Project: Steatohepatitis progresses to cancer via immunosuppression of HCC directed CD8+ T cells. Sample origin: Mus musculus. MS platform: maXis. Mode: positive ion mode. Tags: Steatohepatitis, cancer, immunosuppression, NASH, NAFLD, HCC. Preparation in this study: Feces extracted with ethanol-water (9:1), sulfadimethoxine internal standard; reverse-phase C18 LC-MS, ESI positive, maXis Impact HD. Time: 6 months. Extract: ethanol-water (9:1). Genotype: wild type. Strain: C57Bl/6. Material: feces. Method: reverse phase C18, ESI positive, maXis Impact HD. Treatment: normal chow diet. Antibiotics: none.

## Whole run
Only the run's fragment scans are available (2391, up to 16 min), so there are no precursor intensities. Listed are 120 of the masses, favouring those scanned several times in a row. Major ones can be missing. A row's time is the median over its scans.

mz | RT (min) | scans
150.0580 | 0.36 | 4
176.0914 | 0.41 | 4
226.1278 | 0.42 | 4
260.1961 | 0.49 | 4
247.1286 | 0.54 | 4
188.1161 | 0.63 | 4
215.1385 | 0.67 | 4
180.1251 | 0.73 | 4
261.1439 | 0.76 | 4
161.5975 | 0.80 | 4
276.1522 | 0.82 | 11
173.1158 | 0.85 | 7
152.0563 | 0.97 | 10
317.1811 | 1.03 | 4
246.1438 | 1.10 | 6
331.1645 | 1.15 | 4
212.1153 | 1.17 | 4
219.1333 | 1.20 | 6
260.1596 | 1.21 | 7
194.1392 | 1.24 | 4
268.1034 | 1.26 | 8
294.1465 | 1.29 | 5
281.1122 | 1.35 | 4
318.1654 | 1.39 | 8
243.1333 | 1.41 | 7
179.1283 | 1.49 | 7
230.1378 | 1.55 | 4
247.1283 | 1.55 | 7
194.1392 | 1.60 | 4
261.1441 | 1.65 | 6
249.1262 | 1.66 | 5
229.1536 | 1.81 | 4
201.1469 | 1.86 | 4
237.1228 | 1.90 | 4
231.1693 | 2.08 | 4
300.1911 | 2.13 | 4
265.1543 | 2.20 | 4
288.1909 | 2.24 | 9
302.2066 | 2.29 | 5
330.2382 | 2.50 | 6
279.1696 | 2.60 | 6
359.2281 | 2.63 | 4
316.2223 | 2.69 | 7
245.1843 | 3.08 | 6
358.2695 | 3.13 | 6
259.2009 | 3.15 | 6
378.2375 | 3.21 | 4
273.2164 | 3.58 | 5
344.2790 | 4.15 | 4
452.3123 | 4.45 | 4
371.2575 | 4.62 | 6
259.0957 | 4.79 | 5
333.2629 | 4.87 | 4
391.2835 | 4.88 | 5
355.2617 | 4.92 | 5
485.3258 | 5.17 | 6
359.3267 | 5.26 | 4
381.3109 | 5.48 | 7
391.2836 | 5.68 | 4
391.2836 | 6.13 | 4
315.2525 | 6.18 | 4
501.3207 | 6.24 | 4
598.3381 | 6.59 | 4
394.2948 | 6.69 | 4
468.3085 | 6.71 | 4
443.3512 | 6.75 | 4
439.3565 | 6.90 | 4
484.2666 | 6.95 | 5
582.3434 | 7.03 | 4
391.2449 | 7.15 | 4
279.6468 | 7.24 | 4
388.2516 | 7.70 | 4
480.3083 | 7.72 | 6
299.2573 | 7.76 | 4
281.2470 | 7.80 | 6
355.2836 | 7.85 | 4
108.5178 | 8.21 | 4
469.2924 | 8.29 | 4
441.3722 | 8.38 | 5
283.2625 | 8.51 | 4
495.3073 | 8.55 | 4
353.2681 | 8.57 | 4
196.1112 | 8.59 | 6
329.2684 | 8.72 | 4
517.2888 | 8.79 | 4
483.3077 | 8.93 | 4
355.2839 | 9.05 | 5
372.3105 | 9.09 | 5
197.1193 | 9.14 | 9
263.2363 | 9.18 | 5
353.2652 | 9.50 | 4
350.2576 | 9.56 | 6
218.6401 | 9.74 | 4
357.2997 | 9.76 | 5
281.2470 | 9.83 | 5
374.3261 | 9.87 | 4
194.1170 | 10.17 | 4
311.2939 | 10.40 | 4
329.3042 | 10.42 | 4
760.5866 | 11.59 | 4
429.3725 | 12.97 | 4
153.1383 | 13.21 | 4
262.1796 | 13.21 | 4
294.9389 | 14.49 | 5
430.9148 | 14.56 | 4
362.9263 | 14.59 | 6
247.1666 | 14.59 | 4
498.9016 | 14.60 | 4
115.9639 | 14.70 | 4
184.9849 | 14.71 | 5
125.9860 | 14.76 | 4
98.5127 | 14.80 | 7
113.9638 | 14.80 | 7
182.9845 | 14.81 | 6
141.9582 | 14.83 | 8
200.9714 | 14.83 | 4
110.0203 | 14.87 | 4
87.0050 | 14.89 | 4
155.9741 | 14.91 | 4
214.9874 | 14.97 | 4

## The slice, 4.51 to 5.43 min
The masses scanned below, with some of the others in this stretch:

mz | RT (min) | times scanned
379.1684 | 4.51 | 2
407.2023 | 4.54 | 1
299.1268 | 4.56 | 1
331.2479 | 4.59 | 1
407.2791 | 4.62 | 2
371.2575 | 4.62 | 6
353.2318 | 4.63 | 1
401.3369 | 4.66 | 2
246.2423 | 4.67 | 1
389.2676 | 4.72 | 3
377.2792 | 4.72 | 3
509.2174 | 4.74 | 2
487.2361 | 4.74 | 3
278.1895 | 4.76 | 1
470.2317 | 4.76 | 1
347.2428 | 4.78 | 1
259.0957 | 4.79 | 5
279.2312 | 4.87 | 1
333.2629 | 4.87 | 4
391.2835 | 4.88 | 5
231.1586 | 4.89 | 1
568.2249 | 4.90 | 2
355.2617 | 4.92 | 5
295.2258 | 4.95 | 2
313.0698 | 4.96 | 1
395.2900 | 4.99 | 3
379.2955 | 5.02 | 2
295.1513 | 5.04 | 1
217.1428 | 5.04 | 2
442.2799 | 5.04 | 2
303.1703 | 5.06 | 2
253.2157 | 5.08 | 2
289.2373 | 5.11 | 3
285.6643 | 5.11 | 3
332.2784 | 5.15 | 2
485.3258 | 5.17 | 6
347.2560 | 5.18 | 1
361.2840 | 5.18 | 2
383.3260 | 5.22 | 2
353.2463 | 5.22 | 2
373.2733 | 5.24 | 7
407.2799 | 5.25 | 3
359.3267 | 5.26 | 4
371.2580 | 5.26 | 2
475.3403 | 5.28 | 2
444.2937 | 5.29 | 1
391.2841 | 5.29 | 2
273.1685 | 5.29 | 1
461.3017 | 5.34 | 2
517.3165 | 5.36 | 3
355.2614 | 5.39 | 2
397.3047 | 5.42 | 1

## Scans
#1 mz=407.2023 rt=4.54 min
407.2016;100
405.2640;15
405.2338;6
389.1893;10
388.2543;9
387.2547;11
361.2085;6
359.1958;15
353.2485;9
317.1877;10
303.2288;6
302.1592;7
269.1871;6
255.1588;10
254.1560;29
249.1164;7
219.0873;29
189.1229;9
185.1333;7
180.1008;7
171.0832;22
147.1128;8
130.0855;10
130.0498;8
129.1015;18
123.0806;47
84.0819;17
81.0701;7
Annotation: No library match. No formula scored well. Fragments with one fitting formula: 130.0498 C5H8NO3+, 123.0806 C8H11O+, 81.0701 C6H9+.

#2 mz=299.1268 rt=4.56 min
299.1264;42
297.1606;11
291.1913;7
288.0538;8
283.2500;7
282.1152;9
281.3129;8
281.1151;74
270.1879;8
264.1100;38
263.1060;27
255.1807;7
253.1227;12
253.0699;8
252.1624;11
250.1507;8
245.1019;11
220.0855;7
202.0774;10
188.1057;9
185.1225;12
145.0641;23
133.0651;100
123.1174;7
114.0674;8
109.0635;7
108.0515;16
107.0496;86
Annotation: Tentatively Enterolactone, O=C1OCC(Cc2cccc(O)c2)C1Cc1cccc(O)c1 (C18H18O4, [M+H]+). Confidence 0.58. Class: Furanoid lignans.
Ranked candidates for C18H18O4 [M+H]+: Enterolactone, O=C1OCC(Cc2cccc(O)c2)C1Cc1cccc(O)c1 (0.58); 3,4-bis[(4-hydroxyphenyl)methyl]oxolan-2-one, O=C1OCC(Cc2ccc(O)cc2)C1Cc1ccc(O)cc1 (0.07); not listed (0.35)
Assigned peaks: 299.1264 = C18H19O4+ (precursor); 281.1151 = C18H17O3+ (loss of H2O); 263.1060 = C18H15O2+ (loss of 2 H2O); 253.1227 = C17H17O2+ (loss of CH2O2); 145.0641 = C10H9O+ (loss of C8H10O3); 133.0651 = C9H9O+ (loss of C9H10O3); 107.0496 = C7H7O+ (loss of C11H12O3)

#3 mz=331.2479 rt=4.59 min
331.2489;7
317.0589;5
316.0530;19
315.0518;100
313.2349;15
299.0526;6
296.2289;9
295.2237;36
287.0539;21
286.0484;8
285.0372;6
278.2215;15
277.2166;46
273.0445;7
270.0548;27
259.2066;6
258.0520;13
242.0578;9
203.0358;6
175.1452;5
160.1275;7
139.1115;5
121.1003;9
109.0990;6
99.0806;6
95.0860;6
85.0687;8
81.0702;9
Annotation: Ion formula probably C18H35O5+.

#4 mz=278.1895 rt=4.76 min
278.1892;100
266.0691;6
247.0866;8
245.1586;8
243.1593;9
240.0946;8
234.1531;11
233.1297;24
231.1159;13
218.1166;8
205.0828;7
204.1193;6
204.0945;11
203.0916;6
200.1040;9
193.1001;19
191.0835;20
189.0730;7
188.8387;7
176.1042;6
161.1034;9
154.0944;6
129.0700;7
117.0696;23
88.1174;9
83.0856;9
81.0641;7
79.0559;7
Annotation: The ion is C20H24N+.

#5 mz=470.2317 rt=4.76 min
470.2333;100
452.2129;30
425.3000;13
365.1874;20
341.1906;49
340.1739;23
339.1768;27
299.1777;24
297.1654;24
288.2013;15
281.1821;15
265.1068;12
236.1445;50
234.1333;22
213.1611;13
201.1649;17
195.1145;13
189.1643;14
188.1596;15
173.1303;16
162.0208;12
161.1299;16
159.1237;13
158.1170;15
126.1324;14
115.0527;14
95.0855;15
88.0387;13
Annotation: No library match. No formula scored well. Precursor loses C5H7NO3 to 341.1906. Fragments with one fitting formula: 95.0855 C7H11+, 88.0387 C3H6NO2+.

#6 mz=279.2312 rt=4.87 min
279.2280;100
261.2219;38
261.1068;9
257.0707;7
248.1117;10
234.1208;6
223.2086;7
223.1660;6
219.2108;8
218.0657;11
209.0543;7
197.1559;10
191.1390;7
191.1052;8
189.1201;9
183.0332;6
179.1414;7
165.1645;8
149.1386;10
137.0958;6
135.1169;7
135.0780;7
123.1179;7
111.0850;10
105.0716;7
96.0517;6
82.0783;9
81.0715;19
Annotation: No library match. No formula scored well. Precursor loses H2O to 261.2219, C2H4O2 to 219.2108. Fragments with one fitting formula: 165.1645 C12H21+, 135.1169 C10H15+.

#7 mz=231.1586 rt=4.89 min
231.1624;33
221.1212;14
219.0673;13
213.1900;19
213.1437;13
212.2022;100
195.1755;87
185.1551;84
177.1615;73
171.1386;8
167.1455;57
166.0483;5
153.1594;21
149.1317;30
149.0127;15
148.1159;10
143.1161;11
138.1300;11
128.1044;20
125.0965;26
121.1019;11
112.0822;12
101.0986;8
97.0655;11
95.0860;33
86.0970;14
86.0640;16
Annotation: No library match. No formula scored well. Fragments with one fitting formula: 171.1386 C10H19O2+, 125.0965 C8H13O+, 97.0655 C6H9O+, 95.0860 C7H11+, 86.0970 C5H12N+.

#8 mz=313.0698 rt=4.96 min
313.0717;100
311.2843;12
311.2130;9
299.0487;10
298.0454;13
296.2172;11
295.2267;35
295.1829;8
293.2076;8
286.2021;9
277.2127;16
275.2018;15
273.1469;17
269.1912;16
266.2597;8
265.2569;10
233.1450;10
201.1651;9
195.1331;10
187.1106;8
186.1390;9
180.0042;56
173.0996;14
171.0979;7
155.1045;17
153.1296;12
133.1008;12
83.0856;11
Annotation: Ion formula probably C17H13O6+.

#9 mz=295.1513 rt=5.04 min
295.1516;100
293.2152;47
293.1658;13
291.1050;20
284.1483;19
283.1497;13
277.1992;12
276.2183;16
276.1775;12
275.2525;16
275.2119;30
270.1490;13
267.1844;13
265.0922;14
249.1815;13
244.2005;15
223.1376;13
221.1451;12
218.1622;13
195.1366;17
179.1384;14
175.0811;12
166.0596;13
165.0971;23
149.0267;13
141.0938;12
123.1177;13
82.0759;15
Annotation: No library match. No formula scored well.

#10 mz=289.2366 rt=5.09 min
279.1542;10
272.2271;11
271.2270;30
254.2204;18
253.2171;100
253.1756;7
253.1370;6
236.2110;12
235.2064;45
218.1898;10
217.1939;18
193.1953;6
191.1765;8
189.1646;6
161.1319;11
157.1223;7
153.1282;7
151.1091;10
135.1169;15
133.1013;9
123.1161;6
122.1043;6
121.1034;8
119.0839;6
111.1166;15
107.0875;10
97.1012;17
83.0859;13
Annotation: The ion is C16H33O4+. Confidence 0.97.
Ranked candidates for C16H32O4 [M+H]+: 10,16-dihydroxyhexadecanoic acid, O=C(O)CCCCCCCCC(O)CCCCCCO (0.05); 9,10-Dihydroxyhexadecanoic acid, CCCCCCC(O)C(O)CCCCCCCC(=O)O (0.04); 7,16-dihydroxyhexadecanoic acid, O=C(O)CCCCCC(O)CCCCCCCCCO (0.04); not listed (0.87)
Assigned peaks: 271.2270 = C16H31O3+ (loss of H2O); 253.2171 = C16H29O2+ (loss of 2 H2O); 235.2064 = C16H27O+ (loss of 3 H2O); 217.1939 = C16H25+; 193.1953 = C14H25+; 189.1646 = C14H21+; 157.1223 = C9H17O2+ (loss of C7H16O2); 153.1282 = C10H17O+; 135.1169 = C10H15+; 133.1013 = C10H13+; 123.1161 = C9H15+; 111.1166 = C8H15+ (loss of C8H18O4); 97.1012 = C7H13+ (loss of C9H20O4); 83.0859 = C6H11+

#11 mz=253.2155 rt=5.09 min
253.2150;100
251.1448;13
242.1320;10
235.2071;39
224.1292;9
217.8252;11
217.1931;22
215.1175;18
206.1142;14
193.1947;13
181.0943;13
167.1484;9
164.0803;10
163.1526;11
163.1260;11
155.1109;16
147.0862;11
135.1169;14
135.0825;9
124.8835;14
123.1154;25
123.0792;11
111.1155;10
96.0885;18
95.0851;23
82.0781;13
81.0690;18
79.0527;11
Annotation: The ion is C16H29O2+.

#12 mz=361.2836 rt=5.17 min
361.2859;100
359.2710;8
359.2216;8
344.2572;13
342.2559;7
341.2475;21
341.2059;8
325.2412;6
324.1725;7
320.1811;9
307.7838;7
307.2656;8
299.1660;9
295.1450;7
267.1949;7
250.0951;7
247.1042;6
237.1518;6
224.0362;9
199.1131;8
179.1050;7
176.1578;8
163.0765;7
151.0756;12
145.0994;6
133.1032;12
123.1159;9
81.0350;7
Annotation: Ion formula probably C22H37N2O2+. This scan alone may not settle the call.

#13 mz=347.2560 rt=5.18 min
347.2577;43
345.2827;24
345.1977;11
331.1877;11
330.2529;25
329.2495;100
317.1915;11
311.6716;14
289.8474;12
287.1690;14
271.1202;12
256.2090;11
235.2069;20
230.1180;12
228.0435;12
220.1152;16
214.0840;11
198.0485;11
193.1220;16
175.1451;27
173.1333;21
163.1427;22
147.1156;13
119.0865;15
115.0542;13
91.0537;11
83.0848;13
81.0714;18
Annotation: The ion is C22H35O3+. This scan alone may not settle the call.

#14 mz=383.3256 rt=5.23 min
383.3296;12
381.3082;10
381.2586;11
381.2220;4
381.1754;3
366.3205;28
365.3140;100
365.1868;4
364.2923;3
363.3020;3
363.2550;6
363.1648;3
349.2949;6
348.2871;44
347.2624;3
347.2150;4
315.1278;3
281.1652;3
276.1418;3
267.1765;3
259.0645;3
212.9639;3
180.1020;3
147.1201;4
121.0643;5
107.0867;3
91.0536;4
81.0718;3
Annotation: C22H43N2O3+; most likely C22H42N2O3 as [M+H]+. No structure assigned. Confidence 0.91.
Assigned peaks: 383.3296 = C22H43N2O3+ (precursor); 365.3140 = C22H41N2O2+ (loss of H2O); 348.2871 = C22H38NO2+ (loss of H2O + NH3); 121.0643 = C8H9O+; 91.0536 = C7H7+

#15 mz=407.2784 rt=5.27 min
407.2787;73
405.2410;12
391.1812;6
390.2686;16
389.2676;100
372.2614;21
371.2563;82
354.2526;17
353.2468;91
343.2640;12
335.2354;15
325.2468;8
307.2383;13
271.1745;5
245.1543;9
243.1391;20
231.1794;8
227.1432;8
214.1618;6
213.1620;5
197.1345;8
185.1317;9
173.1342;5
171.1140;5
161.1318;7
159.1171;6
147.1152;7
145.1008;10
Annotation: Tentative: 3-alpha-7-beta-12-keto (C24H38O5, [M+H]+), CC(CCC(=O)O)C1CCC2C3C(O)CC4CC(O)CCC4(C)C3CC(=O)C12C, or a close isomer. Alternative with the same formula: 7-Ketodeoxycholic acid (CC(CCC(=O)O)C1CCC2C3C(=O)CC4CC(O)CCC4(C)C3CC(O)C12C). Class: Lipids and lipid-like molecules / Steroids and steroid derivatives.
Assigned peaks: 407.2787 = C24H39O5+ (precursor); 389.2676 = C24H37O4+ (loss of H2O); 371.2563 = C24H35O3+ (loss of 2 H2O); 353.2468 = C24H33O2+ (loss of 3 H2O); 343.2640 = C23H35O2+ (loss of CH2O2 + H2O); 335.2354 = C24H31O+; 245.1543 = C16H21O2+ (loss of C8H18O3); 185.1317 = C14H17+; 161.1318 = C12H17+; 159.1171 = C12H15+; 145.1008 = C11H13+

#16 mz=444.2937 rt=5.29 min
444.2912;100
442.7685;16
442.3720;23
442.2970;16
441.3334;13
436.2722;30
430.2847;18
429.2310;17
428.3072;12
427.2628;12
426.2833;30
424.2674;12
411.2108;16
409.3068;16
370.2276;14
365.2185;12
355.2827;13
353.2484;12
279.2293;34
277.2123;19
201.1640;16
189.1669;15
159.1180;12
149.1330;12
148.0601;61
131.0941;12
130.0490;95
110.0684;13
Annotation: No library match. No formula scored well. Precursor loses H2O to 426.2833. Fragments with one fitting formula: 149.1330 C11H17+, 130.0490 C5H8NO3+.

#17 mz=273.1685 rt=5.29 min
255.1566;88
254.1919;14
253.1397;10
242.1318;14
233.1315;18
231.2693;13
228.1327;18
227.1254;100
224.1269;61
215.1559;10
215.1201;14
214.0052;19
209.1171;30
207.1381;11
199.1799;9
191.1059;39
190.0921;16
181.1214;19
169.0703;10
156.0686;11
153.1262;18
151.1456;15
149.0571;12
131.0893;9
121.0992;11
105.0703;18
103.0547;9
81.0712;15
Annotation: C14H25O5+; most likely C14H24O5 as [M+H]+. No structure assigned. Some main peaks are unassigned, so the spectrum may be mixed.

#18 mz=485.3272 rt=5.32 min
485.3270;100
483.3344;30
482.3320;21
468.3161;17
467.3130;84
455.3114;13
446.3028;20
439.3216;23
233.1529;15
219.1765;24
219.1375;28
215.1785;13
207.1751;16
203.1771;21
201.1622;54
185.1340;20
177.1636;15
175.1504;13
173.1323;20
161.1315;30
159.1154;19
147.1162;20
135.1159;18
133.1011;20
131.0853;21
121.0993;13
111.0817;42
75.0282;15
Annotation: C30H45O5+; most likely C30H44O5 as [M+H]+. No structure assigned. Confidence 0.77.
Assigned peaks: 485.3270 = C30H45O5+ (precursor); 467.3130 = C30H43O4+ (loss of H2O); 446.3028 = C27H42O5+•; 439.3216 = C29H43O3+ (loss of CH2O2); 233.1529 = C15H21O2+; 219.1375 = C14H19O2+; 215.1785 = C16H23+; 207.1751 = C14H23O+; 201.1622 = C15H21+; 177.1636 = C13H21+; 173.1323 = C13H17+; 161.1315 = C12H17+; 147.1162 = C11H15+; 135.1159 = C10H15+; 133.1011 = C10H13+; 131.0853 = C10H11+

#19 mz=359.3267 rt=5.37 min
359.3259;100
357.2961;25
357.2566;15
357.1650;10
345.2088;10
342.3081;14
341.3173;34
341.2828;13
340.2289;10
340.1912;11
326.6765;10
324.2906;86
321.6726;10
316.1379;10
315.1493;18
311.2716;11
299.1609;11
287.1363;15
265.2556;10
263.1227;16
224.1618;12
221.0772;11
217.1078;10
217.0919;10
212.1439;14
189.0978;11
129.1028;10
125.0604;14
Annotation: Ion formula probably C20H43N2O3+. This scan alone may not settle the call.

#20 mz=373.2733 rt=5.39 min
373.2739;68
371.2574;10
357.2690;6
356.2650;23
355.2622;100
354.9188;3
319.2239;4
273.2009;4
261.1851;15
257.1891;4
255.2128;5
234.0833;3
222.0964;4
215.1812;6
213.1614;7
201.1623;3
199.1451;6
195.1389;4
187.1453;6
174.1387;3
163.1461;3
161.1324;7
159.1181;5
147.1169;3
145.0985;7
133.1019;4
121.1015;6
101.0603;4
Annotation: C24H37O3+; most likely C24H36O3 as [M+H]+. No structure assigned. Confidence 0.71. Class: Steroids and steroid derivatives.
Assigned peaks: 373.2739 = C24H37O3+ (precursor); 355.2622 = C24H35O2+ (loss of H2O); 261.1851 = C17H25O2+ (loss of C7H12O); 257.1891 = C18H25O+ (loss of C6H12O2); 161.1324 = C12H17+; 133.1019 = C10H13+; 121.1015 = C9H13+

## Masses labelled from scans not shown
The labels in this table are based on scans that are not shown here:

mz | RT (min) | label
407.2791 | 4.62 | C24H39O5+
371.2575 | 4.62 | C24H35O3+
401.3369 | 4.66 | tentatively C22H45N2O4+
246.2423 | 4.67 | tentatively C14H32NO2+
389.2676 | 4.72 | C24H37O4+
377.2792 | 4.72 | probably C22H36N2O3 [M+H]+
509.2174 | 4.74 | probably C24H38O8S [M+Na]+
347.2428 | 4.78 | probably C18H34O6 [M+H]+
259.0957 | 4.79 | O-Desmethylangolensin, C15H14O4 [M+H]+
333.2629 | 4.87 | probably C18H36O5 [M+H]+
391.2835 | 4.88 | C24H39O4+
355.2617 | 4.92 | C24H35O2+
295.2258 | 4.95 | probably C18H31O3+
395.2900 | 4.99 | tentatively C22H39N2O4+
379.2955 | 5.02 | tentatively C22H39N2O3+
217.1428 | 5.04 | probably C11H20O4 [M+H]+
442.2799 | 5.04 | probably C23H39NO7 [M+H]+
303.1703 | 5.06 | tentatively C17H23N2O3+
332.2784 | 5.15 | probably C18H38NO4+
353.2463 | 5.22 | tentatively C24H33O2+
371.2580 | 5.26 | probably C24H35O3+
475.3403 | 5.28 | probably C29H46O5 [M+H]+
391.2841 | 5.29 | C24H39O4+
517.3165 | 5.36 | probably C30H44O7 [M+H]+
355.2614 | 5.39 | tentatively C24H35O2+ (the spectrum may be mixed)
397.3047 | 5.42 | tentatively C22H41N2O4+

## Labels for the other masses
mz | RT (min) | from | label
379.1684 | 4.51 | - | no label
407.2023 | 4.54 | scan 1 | no label
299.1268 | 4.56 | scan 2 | tentatively Enterolactone, C18H18O4 [M+H]+
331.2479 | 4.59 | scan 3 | tentatively C18H35O5+
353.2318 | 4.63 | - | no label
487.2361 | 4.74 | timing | probably [M+H]+ of the molecule that gives 509.2174 (C24H38O8S)
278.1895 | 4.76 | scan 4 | probably C20H24N+
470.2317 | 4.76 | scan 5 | no label
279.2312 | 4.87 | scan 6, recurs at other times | no label (perhaps background, or a peak's tail)
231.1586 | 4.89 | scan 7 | no label
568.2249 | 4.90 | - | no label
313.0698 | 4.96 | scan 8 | tentatively C17H13O6+
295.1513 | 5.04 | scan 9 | no label
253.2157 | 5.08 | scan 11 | probably C16H29O2+
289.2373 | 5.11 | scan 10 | C16H33O4+
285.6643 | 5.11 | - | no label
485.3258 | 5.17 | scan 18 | probably C30H44O5 [M+H]+
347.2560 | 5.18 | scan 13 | probably C22H35O3+
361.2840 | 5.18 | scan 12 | tentatively C22H37N2O2+
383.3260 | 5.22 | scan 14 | probably C22H42N2O3 [M+H]+
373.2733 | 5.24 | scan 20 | probably C24H36O3 [M+H]+
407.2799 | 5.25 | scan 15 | tentatively 3-alpha-7-beta-12-keto or an isomer, C24H38O5 [M+H]+
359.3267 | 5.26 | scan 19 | tentatively C20H43N2O3+
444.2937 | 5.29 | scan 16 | no label
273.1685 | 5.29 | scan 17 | probably C14H24O5 [M+H]+ (the spectrum may be mixed)
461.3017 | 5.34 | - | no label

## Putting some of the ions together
- At 4.74 min, 2 masses probably come from one molecule, C24H38O8S: 509.2174 [M+Na]+ and 487.2361 [M+H]+.